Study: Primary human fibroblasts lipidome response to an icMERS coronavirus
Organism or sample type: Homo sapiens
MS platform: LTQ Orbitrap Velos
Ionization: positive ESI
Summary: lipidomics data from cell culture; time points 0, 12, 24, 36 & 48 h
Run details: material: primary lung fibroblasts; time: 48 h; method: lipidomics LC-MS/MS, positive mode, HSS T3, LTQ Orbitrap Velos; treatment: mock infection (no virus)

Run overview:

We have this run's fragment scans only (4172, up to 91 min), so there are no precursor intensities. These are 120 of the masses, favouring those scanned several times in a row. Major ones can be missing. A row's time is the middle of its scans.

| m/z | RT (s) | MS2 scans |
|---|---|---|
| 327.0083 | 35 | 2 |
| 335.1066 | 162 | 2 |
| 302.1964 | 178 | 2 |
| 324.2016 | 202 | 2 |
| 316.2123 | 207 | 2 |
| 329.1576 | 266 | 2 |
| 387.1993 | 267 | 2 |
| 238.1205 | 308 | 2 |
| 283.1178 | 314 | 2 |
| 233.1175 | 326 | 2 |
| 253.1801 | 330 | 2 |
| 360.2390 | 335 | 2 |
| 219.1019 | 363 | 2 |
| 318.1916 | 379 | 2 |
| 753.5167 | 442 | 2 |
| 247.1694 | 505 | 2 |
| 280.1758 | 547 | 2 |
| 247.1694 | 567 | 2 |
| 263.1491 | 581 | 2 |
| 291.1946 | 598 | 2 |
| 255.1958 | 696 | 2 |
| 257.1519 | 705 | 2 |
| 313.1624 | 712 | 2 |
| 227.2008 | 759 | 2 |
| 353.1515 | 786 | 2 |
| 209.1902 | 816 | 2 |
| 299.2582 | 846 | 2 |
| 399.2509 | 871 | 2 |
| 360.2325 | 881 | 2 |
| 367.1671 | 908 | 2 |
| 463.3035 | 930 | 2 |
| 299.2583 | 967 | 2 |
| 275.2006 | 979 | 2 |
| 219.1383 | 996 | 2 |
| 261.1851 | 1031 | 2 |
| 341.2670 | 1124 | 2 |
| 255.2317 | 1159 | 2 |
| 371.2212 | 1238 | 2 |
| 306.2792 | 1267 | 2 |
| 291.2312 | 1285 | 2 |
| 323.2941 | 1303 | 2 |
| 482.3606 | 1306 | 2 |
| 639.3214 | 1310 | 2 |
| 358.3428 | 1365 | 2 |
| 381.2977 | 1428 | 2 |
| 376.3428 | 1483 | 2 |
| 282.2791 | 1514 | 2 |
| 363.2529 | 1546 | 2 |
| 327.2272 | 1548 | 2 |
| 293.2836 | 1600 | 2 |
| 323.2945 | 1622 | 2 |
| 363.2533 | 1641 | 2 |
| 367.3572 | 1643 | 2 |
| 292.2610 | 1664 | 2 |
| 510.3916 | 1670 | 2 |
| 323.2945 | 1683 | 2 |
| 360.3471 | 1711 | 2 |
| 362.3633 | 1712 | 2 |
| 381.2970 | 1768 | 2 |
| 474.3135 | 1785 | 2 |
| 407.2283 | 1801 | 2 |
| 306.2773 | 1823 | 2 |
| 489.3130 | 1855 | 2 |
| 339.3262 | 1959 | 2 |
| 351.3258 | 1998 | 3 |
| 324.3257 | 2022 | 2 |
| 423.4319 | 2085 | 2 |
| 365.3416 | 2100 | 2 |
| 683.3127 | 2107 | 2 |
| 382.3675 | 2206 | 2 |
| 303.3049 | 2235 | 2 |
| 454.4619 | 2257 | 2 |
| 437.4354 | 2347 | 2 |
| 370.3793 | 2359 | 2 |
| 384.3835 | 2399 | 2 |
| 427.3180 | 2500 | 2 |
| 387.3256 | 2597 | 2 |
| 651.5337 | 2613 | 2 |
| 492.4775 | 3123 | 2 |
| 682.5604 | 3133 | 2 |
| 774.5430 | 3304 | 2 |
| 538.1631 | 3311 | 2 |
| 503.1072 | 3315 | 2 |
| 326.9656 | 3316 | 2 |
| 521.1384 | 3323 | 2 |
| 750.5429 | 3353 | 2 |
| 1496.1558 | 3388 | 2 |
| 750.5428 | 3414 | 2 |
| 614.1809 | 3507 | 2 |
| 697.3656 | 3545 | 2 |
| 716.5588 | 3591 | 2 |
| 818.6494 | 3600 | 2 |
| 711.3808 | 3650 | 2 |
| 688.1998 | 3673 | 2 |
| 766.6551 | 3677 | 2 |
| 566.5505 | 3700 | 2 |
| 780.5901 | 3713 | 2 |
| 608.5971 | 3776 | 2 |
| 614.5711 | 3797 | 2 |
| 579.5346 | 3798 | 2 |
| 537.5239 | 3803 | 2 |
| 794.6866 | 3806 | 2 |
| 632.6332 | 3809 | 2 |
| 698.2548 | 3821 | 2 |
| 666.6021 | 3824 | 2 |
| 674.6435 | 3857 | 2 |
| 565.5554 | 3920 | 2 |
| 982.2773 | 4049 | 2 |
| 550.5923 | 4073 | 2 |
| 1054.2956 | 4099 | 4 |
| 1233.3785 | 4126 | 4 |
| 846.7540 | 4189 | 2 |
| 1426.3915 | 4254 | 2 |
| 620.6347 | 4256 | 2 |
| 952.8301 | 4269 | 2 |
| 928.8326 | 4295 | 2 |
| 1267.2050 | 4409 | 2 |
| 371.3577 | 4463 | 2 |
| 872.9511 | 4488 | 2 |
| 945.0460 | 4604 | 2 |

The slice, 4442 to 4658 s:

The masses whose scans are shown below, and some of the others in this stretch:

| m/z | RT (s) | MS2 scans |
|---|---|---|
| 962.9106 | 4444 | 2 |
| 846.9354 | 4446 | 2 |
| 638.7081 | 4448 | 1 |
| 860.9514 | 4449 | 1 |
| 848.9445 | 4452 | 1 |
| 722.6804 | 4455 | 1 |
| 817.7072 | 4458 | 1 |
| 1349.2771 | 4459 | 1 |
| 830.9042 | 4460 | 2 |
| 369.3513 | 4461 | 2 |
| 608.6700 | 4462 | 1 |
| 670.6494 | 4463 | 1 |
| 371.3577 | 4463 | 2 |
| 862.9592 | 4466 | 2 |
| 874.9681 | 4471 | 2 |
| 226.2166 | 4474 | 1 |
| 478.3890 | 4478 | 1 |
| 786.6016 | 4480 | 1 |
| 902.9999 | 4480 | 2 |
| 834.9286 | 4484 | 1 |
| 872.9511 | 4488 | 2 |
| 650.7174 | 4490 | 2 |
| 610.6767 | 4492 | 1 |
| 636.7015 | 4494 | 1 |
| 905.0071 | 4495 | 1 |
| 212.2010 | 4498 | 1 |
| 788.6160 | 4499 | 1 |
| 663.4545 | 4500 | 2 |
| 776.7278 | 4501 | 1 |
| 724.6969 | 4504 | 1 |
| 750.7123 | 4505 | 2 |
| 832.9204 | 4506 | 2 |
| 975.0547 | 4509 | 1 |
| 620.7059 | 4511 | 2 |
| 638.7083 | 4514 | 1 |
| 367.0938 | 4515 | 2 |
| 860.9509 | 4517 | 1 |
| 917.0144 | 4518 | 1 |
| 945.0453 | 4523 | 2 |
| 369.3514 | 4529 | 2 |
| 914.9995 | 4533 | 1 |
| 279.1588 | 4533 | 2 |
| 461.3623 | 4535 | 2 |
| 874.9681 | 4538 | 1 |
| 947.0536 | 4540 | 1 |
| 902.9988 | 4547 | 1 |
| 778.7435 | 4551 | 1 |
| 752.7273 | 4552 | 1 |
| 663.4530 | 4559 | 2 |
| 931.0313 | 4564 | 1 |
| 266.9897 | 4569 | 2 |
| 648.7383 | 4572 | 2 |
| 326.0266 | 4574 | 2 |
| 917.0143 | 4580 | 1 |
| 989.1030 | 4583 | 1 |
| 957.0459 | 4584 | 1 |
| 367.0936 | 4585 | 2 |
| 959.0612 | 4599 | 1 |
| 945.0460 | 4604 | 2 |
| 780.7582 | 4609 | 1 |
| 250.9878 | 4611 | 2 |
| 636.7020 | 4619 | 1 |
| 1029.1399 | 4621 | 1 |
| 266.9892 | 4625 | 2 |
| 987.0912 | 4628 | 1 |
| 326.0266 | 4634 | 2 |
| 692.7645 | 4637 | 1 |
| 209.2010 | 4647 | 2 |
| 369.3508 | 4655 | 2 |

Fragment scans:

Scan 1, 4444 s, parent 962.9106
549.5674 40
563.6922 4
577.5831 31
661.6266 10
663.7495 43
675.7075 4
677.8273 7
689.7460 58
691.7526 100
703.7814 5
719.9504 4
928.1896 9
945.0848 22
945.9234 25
Best ion formula, uncertain: C61H120NO6+.

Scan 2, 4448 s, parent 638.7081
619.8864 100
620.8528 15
Likely inorganic or metal-containing ion. A better scan would help confirm this. Confidence 0.65.

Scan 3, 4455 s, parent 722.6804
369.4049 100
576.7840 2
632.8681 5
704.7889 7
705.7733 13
Best ion formula, uncertain: C49H88NO2+. A better scan would help confirm this. Some main peaks are unassigned, so the spectrum may be mixed.

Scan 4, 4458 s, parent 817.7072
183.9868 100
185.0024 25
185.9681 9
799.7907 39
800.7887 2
Best ion formula, uncertain: C47H96N2O6P+. The selected precursor is its M+2 isotope peak.

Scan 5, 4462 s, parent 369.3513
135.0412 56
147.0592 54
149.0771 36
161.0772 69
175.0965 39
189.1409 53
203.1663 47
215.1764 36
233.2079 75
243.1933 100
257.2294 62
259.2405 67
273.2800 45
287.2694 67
The ion is C27H45+. A better scan would help confirm this. Some main peaks are unassigned, so the spectrum may be mixed.

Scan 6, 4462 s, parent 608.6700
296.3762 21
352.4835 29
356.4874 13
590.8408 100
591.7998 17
Best ion formula, uncertain: C41H86NO+. A better scan would help confirm this.

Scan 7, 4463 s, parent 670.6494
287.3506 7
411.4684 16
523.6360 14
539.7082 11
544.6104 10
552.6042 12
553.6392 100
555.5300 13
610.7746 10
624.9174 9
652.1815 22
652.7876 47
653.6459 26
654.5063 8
Best ion formula, uncertain: C45H84NO2+. Some main peaks are unassigned, so the spectrum may be mixed.

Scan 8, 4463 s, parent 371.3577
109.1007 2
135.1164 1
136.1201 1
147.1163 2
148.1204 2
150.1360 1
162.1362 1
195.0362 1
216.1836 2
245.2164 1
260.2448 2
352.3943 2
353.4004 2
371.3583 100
Best ion formula, uncertain: C27H45+. The selected precursor is its M+2 isotope peak.

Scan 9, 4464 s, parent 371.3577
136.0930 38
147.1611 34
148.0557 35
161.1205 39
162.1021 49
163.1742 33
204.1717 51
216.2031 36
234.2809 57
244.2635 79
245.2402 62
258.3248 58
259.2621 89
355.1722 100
Best ion formula, uncertain: C27H45+. The selected precursor is its M+2 isotope peak.

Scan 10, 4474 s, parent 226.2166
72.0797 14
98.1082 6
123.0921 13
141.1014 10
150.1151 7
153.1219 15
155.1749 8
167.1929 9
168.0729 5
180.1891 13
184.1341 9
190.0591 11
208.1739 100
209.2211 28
Best ion formula, uncertain: C14H28NO+. Some main peaks are unassigned, so the spectrum may be mixed.

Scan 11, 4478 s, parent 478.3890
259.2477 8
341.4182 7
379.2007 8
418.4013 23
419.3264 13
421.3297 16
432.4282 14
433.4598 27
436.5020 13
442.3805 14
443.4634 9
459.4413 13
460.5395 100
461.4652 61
Best ion formula, uncertain: C29H52NO4+. Some main peaks are unassigned, so the spectrum may be mixed.

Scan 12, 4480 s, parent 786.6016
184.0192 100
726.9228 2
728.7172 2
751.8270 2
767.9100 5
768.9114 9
Best ion formula, uncertain: C44H85NO8P+. A better scan would help confirm this. Some main peaks are unassigned, so the spectrum may be mixed.

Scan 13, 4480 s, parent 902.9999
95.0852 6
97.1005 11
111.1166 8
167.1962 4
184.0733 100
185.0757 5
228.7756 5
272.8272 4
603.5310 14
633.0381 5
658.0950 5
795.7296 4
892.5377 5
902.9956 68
By mass alone: 111.1166 C8H15+, 97.1005 C7H13+, 95.0852 C7H11+. Formula: undetermined. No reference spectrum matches.

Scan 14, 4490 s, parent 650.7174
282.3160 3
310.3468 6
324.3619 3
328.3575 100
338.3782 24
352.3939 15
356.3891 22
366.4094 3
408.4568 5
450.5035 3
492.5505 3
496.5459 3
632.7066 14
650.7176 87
Neutral losses: H2O to 632.7066. Best ion formula, uncertain: C44H92NO+. Confidence 0.68.

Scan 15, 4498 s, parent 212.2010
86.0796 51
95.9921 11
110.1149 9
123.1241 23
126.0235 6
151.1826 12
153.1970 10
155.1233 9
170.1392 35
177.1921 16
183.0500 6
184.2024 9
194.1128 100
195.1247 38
Best ion formula, uncertain: C13H26NO+. Some main peaks are unassigned, so the spectrum may be mixed.

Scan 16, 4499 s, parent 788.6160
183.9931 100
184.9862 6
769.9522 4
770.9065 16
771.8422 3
Best ion formula, uncertain: C44H87NO8P+. A better scan would help confirm this.

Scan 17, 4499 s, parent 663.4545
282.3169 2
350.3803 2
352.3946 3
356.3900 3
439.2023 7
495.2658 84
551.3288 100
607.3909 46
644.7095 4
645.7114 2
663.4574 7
Neutral losses: C4H8 to 607.3909. Likely Tris(2,4-di-tert-butylphenyl)phosphate, CC(C)(C)c1ccc(OP(=O)(Oc2ccc(C(C)(C)C)cc2C(C)(C)C)Oc2ccc(C(C)(C)C)cc2C(C)(C)C)c(C(C)(C)C)c1 (C42H63O4P, [M+H]+). Confidence 0.80.
Possible structures for C42H63O4P [M+H]+ (probability):
- Tris(2,4-di-tert-butylphenyl)phosphate, CC(C)(C)c1ccc(OP(=O)(Oc2ccc(C(C)(C)C)cc2C(C)(C)C)Oc2ccc(C(C)(C)C)cc2C(C)(C)C)c(C(C)(C)C)c1 (80%)
- tris(3,5-ditert-butylphenyl) phosphate, CC(C)(C)c1cc(OP(=O)(Oc2cc(C(C)(C)C)cc(C(C)(C)C)c2)Oc2cc(C(C)(C)C)cc(C(C)(C)C)c2)cc(C(C)(C)C)c1 (4%)
- not listed (16%)

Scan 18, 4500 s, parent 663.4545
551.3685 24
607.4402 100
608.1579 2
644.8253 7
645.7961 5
The ion is C42H64O4P+. A better scan would help confirm this. Some main peaks are unassigned, so the spectrum may be mixed.

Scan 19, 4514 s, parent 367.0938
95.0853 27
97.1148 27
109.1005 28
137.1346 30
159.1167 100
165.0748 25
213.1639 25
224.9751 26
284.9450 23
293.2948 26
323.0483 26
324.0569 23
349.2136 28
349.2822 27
By mass alone: 159.1167 C12H15+, 109.1005 C8H13+, 95.0853 C7H11+. Formula: undetermined. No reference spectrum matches.

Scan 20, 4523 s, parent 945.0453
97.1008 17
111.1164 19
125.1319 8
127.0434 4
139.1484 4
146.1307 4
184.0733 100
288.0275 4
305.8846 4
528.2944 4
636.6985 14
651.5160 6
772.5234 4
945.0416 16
By mass alone: 125.1319 C9H17+, 111.1164 C8H15+, 97.1008 C7H13+. Formula: undetermined. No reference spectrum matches.

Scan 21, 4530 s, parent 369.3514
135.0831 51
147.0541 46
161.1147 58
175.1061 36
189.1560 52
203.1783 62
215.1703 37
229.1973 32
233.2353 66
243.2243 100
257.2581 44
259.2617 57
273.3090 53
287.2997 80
The ion is C27H45+. A better scan would help confirm this. Some main peaks are unassigned, so the spectrum may be mixed.

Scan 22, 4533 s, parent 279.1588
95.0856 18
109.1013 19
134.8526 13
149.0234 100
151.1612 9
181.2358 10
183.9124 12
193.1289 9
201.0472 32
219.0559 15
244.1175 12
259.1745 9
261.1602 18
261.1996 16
Peaks explained: 149.0234 C8H5O3+, 109.1013 C8H13+, 95.0856 C7H11+. Ion C16H23O4+, likely [M+H]+ of C16H22O4; structure open. Confidence 0.86. Class: Benzene and substituted derivatives.
Possible structures for C16H22O4 [M+H]+ (probability):
- Dibutyl phthalate, CCCCOC(=O)c1ccccc1C(=O)OCCCC (16%)
- Octyl hydrogen phthalate, CCCCCCCCOC(=O)c1ccccc1C(=O)O (4%)
- Diisobutyl phthalate, CC(C)COC(=O)c1ccccc1C(=O)OCC(C)C (4%)
- not listed (76%)

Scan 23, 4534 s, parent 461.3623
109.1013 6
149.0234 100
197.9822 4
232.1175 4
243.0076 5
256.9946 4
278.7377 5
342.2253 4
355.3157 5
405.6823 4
Best ion formula, uncertain: C29H49O4+. Confidence 0.74. Class: Benzene and substituted derivatives.
Possible structures for C29H48O4 [M+H]+ (probability):
- 1-O-decyl 2-O-undecyl benzene-1,2-dicarboxylate, CCCCCCCCCCCOC(=O)c1ccccc1C(=O)OCCCCCCCCCC (20%)
- 1-O-decyl 2-O-(9-methyldecyl) benzene-1,2-dicarboxylate, CCCCCCCCCCOC(=O)c1ccccc1C(=O)OCCCCCCCCC(C)C (6%)
- 1-O-hexadecyl 2-O-(3-methylbutyl) benzene-1,2-dicarboxylate, CCCCCCCCCCCCCCCCOC(=O)c1ccccc1C(=O)OCCC(C)C (4%)
- 2-O-(8-methylnonyl) 1-O-undecyl benzene-1,2-dicarboxylate, CCCCCCCCCCCOC(=O)c1ccccc1C(=O)OCCCCCCCC(C)C (4%)
- 2-O-hexan-3-yl 1-O-pentadecyl benzene-1,2-dicarboxylate, CCCCCCCCCCCCCCCOC(=O)c1ccccc1C(=O)OC(CC)CCC (4%)
- not listed (62%)

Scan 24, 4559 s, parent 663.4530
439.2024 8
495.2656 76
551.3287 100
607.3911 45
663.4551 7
Neutral losses: C4H8 to 607.3911. Likely Tris(2,4-di-tert-butylphenyl)phosphate, CC(C)(C)c1ccc(OP(=O)(Oc2ccc(C(C)(C)C)cc2C(C)(C)C)Oc2ccc(C(C)(C)C)cc2C(C)(C)C)c(C(C)(C)C)c1 (C42H63O4P, [M+H]+). Confidence 0.80.
Possible structures for C42H63O4P [M+H]+ (probability):
- Tris(2,4-di-tert-butylphenyl)phosphate, CC(C)(C)c1ccc(OP(=O)(Oc2ccc(C(C)(C)C)cc2C(C)(C)C)Oc2ccc(C(C)(C)C)cc2C(C)(C)C)c(C(C)(C)C)c1 (80%)
- tris(3,5-ditert-butylphenyl) phosphate, CC(C)(C)c1cc(OP(=O)(Oc2cc(C(C)(C)C)cc(C(C)(C)C)c2)Oc2cc(C(C)(C)C)cc(C(C)(C)C)c2)cc(C(C)(C)C)c1 (4%)
- not listed (16%)

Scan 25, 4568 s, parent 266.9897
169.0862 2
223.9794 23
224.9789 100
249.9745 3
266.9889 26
Likely inorganic or metal-containing ion. Confidence 0.80.

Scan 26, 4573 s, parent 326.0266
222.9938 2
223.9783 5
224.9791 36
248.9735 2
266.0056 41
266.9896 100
Neutral losses: C2H4O2 to 266.0056. Tentative formulas, best first: C12H12N3O4S2+ 0.77. The first would be C12H11N3O4S2 as [M+H]+. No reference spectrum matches.

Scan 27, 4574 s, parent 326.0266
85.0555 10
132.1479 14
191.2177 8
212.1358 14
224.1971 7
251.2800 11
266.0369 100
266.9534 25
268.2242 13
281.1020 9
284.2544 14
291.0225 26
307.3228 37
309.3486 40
Neutral losses: C3H9N to 266.9534. Formula: undetermined. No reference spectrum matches.

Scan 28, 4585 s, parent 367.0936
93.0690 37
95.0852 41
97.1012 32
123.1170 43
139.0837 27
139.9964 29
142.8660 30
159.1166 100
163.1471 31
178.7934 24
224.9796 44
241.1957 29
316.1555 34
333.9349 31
By mass alone: 159.1166 C12H15+, 123.1170 C9H15+, 97.1012 C7H13+, 95.0852 C7H11+. Formula: undetermined. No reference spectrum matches.

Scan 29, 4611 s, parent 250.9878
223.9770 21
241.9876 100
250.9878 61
Likely inorganic or metal-containing ion. Confidence 0.80.

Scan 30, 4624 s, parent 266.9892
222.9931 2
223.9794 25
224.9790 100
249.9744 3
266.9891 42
Likely inorganic or metal-containing ion. Confidence 0.80.

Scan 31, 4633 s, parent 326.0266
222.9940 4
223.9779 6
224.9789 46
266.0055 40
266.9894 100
Neutral losses: C2H4O2 to 266.0055. Tentative formulas, best first: C14H7F3NO5+ 0.33. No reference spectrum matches.

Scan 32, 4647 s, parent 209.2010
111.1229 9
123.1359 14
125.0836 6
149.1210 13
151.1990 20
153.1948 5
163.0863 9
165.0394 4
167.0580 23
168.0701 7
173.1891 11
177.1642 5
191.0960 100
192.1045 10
The ion is C13H25N2+. A better scan would help confirm this. Some main peaks are unassigned, so the spectrum may be mixed.

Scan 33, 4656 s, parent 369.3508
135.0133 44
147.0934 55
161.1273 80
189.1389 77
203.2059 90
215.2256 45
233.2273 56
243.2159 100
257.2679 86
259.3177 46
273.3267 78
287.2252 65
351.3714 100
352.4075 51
The ion is C27H45+. A better scan would help confirm this. Some main peaks are unassigned, so the spectrum may be mixed.

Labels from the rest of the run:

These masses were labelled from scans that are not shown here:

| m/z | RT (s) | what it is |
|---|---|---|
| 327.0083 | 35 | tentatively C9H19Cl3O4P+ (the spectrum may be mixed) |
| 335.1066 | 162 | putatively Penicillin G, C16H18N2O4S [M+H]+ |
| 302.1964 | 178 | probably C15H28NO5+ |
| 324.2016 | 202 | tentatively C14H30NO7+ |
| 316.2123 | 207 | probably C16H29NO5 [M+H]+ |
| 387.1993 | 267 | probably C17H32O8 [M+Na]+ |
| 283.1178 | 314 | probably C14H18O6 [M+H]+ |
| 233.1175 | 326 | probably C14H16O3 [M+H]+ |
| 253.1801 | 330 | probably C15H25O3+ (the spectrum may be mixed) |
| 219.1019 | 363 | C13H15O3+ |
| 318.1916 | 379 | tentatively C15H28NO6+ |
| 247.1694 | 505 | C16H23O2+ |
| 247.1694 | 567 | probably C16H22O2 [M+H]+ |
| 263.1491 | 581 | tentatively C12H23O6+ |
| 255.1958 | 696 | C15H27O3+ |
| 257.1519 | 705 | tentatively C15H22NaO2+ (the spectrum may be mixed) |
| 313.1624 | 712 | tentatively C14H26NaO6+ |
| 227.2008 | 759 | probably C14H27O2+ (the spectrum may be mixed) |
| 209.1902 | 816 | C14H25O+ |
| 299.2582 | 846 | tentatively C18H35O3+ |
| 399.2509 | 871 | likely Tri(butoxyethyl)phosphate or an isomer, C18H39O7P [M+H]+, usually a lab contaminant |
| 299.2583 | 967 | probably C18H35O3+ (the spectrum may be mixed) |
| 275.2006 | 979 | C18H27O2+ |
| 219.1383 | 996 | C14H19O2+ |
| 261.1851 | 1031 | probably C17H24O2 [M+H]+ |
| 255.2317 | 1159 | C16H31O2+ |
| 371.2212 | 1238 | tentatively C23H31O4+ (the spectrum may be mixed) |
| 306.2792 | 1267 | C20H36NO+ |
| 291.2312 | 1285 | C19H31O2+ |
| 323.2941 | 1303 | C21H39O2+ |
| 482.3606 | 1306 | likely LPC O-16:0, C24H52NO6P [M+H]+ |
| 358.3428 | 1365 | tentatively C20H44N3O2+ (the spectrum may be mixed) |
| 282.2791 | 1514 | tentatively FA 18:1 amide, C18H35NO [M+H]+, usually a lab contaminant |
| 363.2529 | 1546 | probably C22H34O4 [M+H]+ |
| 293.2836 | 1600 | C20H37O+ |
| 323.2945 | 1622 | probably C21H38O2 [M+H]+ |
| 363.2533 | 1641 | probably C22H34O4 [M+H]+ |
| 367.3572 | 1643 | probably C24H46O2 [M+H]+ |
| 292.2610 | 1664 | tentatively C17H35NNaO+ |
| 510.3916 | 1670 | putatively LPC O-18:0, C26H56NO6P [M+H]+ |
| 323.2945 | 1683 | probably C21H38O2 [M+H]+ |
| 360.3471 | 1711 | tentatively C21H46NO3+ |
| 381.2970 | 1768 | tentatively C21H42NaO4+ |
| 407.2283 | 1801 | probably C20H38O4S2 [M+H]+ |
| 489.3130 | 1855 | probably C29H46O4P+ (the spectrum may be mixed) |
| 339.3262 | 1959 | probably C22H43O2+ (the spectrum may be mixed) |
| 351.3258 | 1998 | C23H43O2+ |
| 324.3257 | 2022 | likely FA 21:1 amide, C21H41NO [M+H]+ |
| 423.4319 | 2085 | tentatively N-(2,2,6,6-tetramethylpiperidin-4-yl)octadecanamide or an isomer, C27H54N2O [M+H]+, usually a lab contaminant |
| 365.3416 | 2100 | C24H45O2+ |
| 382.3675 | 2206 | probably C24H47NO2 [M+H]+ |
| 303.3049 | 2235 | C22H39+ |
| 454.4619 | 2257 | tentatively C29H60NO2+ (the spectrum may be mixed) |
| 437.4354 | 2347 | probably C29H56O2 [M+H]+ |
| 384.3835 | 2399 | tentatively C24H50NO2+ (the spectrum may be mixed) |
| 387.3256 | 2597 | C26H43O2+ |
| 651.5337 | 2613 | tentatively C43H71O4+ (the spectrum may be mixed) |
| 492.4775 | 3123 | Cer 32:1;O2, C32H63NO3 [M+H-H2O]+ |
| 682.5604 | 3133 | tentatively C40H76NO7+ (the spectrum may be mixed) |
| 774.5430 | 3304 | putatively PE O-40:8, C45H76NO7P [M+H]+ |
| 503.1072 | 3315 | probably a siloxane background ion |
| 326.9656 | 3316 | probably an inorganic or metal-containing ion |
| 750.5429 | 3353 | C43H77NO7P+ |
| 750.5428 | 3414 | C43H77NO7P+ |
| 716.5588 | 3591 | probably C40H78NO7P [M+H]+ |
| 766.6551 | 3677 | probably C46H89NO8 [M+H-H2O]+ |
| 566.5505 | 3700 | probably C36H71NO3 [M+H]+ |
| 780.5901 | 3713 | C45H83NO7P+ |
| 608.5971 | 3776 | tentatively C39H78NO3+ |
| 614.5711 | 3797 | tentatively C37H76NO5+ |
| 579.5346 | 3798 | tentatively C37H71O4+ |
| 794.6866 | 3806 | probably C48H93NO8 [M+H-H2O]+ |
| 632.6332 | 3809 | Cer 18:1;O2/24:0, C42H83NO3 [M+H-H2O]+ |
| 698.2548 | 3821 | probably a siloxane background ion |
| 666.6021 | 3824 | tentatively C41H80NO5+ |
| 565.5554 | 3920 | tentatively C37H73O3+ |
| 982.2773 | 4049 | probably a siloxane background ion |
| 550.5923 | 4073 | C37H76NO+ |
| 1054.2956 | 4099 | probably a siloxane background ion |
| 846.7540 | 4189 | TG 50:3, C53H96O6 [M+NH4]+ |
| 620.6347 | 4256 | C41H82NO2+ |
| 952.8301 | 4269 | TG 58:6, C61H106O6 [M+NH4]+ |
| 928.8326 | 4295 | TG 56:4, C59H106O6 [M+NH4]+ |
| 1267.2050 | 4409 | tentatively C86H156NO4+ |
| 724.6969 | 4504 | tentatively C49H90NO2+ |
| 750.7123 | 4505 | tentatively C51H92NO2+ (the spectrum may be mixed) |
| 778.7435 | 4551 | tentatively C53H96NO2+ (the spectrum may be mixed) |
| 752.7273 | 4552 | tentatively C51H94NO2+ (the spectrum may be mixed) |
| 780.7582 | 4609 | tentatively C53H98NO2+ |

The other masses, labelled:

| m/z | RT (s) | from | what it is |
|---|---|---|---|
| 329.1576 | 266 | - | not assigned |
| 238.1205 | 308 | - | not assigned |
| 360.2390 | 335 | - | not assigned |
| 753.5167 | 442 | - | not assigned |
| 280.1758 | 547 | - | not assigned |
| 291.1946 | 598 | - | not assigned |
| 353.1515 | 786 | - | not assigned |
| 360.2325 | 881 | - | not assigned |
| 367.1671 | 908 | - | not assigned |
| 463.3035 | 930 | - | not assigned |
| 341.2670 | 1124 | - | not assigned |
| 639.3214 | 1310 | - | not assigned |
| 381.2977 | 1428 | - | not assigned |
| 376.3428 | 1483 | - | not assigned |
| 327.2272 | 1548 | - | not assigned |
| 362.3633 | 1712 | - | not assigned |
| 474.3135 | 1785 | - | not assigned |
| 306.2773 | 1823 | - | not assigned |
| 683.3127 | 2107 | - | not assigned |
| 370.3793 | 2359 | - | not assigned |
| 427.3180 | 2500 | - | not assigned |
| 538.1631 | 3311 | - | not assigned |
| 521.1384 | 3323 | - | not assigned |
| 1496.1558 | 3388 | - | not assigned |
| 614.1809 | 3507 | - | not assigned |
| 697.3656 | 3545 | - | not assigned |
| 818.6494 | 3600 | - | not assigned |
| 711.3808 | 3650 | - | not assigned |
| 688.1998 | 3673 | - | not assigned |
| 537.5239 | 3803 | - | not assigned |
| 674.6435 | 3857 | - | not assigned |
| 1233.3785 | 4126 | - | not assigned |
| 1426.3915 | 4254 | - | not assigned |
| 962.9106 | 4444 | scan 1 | tentatively C61H120NO6+ |
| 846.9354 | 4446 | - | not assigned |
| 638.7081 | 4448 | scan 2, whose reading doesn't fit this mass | not assigned |
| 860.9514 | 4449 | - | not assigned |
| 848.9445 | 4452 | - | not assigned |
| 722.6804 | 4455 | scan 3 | tentatively C49H88NO2+ (the spectrum may be mixed) |
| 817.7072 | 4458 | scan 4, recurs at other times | perhaps an isotope peak of C47H96N2O6P+ (perhaps background, or a peak's tail) |
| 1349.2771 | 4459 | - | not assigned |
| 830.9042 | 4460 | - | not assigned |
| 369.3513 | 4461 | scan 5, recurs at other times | probably C27H45+ (the spectrum may be mixed) (perhaps background, or a peak's tail) |
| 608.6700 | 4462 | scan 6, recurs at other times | tentatively C41H86NO+ (perhaps background, or a peak's tail) |
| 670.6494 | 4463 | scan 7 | tentatively C45H84NO2+ (the spectrum may be mixed) |
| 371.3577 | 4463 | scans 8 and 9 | perhaps an isotope peak of C27H45+ |
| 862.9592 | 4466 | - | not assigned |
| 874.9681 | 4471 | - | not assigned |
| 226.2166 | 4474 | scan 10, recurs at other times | tentatively C14H28NO+ (the spectrum may be mixed) (perhaps background, or a peak's tail) |
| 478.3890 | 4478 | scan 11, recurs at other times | tentatively C29H52NO4+ (the spectrum may be mixed) (perhaps background, or a peak's tail) |
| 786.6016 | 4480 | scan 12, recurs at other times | tentatively C44H85NO8P+ (the spectrum may be mixed) (perhaps background, or a peak's tail) |
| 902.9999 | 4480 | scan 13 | not assigned |
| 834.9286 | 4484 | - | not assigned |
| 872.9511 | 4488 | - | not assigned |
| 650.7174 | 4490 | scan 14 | tentatively C44H92NO+ |
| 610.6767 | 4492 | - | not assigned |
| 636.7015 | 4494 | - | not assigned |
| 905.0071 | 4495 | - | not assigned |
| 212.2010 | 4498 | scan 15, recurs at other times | tentatively C13H26NO+ (the spectrum may be mixed) (perhaps background, or a peak's tail) |
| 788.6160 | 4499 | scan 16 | tentatively C44H87NO8P+ |
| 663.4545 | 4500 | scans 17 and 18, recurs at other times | likely Tris(2,4-di-tert-butylphenyl)phosphate, C42H63O4P [M+H]+, usually a lab contaminant (perhaps background, or a peak's tail) |
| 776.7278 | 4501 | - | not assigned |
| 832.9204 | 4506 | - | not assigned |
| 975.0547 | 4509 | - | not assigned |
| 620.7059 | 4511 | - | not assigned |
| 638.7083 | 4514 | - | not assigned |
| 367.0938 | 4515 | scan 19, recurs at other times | not assigned (perhaps background, or a peak's tail) |
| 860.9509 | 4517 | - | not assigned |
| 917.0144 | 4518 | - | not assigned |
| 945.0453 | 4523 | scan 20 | not assigned |
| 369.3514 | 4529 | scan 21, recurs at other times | probably C27H45+ (the spectrum may be mixed) (perhaps background, or a peak's tail) |
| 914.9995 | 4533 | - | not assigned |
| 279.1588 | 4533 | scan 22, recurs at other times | probably C16H22O4 [M+H]+ (perhaps background, or a peak's tail) |
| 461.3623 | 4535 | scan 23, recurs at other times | tentatively C29H49O4+ (perhaps background, or a peak's tail) |
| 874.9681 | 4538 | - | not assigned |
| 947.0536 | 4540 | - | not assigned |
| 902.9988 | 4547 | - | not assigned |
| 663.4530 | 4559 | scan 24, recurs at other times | likely Tris(2,4-di-tert-butylphenyl)phosphate, C42H63O4P [M+H]+, usually a lab contaminant (perhaps background, or a peak's tail) |
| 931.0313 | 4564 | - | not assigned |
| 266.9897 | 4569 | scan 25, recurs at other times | probably an inorganic or metal-containing ion (perhaps background, or a peak's tail) |
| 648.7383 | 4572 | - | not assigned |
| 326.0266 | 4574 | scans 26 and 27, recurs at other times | not assigned (perhaps background, or a peak's tail) |
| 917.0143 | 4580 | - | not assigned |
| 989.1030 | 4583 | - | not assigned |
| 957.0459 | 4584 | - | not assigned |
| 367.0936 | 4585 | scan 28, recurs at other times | not assigned (perhaps background, or a peak's tail) |
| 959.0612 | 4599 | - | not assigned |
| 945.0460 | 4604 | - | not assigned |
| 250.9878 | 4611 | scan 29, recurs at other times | probably an inorganic or metal-containing ion (perhaps background, or a peak's tail) |
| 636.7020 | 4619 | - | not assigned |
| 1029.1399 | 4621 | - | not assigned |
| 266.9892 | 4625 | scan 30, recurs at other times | probably an inorganic or metal-containing ion (perhaps background, or a peak's tail) |
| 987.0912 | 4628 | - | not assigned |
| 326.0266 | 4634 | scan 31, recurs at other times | not assigned (perhaps background, or a peak's tail) |
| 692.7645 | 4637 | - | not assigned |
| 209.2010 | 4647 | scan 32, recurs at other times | probably C13H25N2+ (the spectrum may be mixed) (perhaps background, or a peak's tail) |
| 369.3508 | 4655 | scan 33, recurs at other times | probably C27H45+ (the spectrum may be mixed) (perhaps background, or a peak's tail) |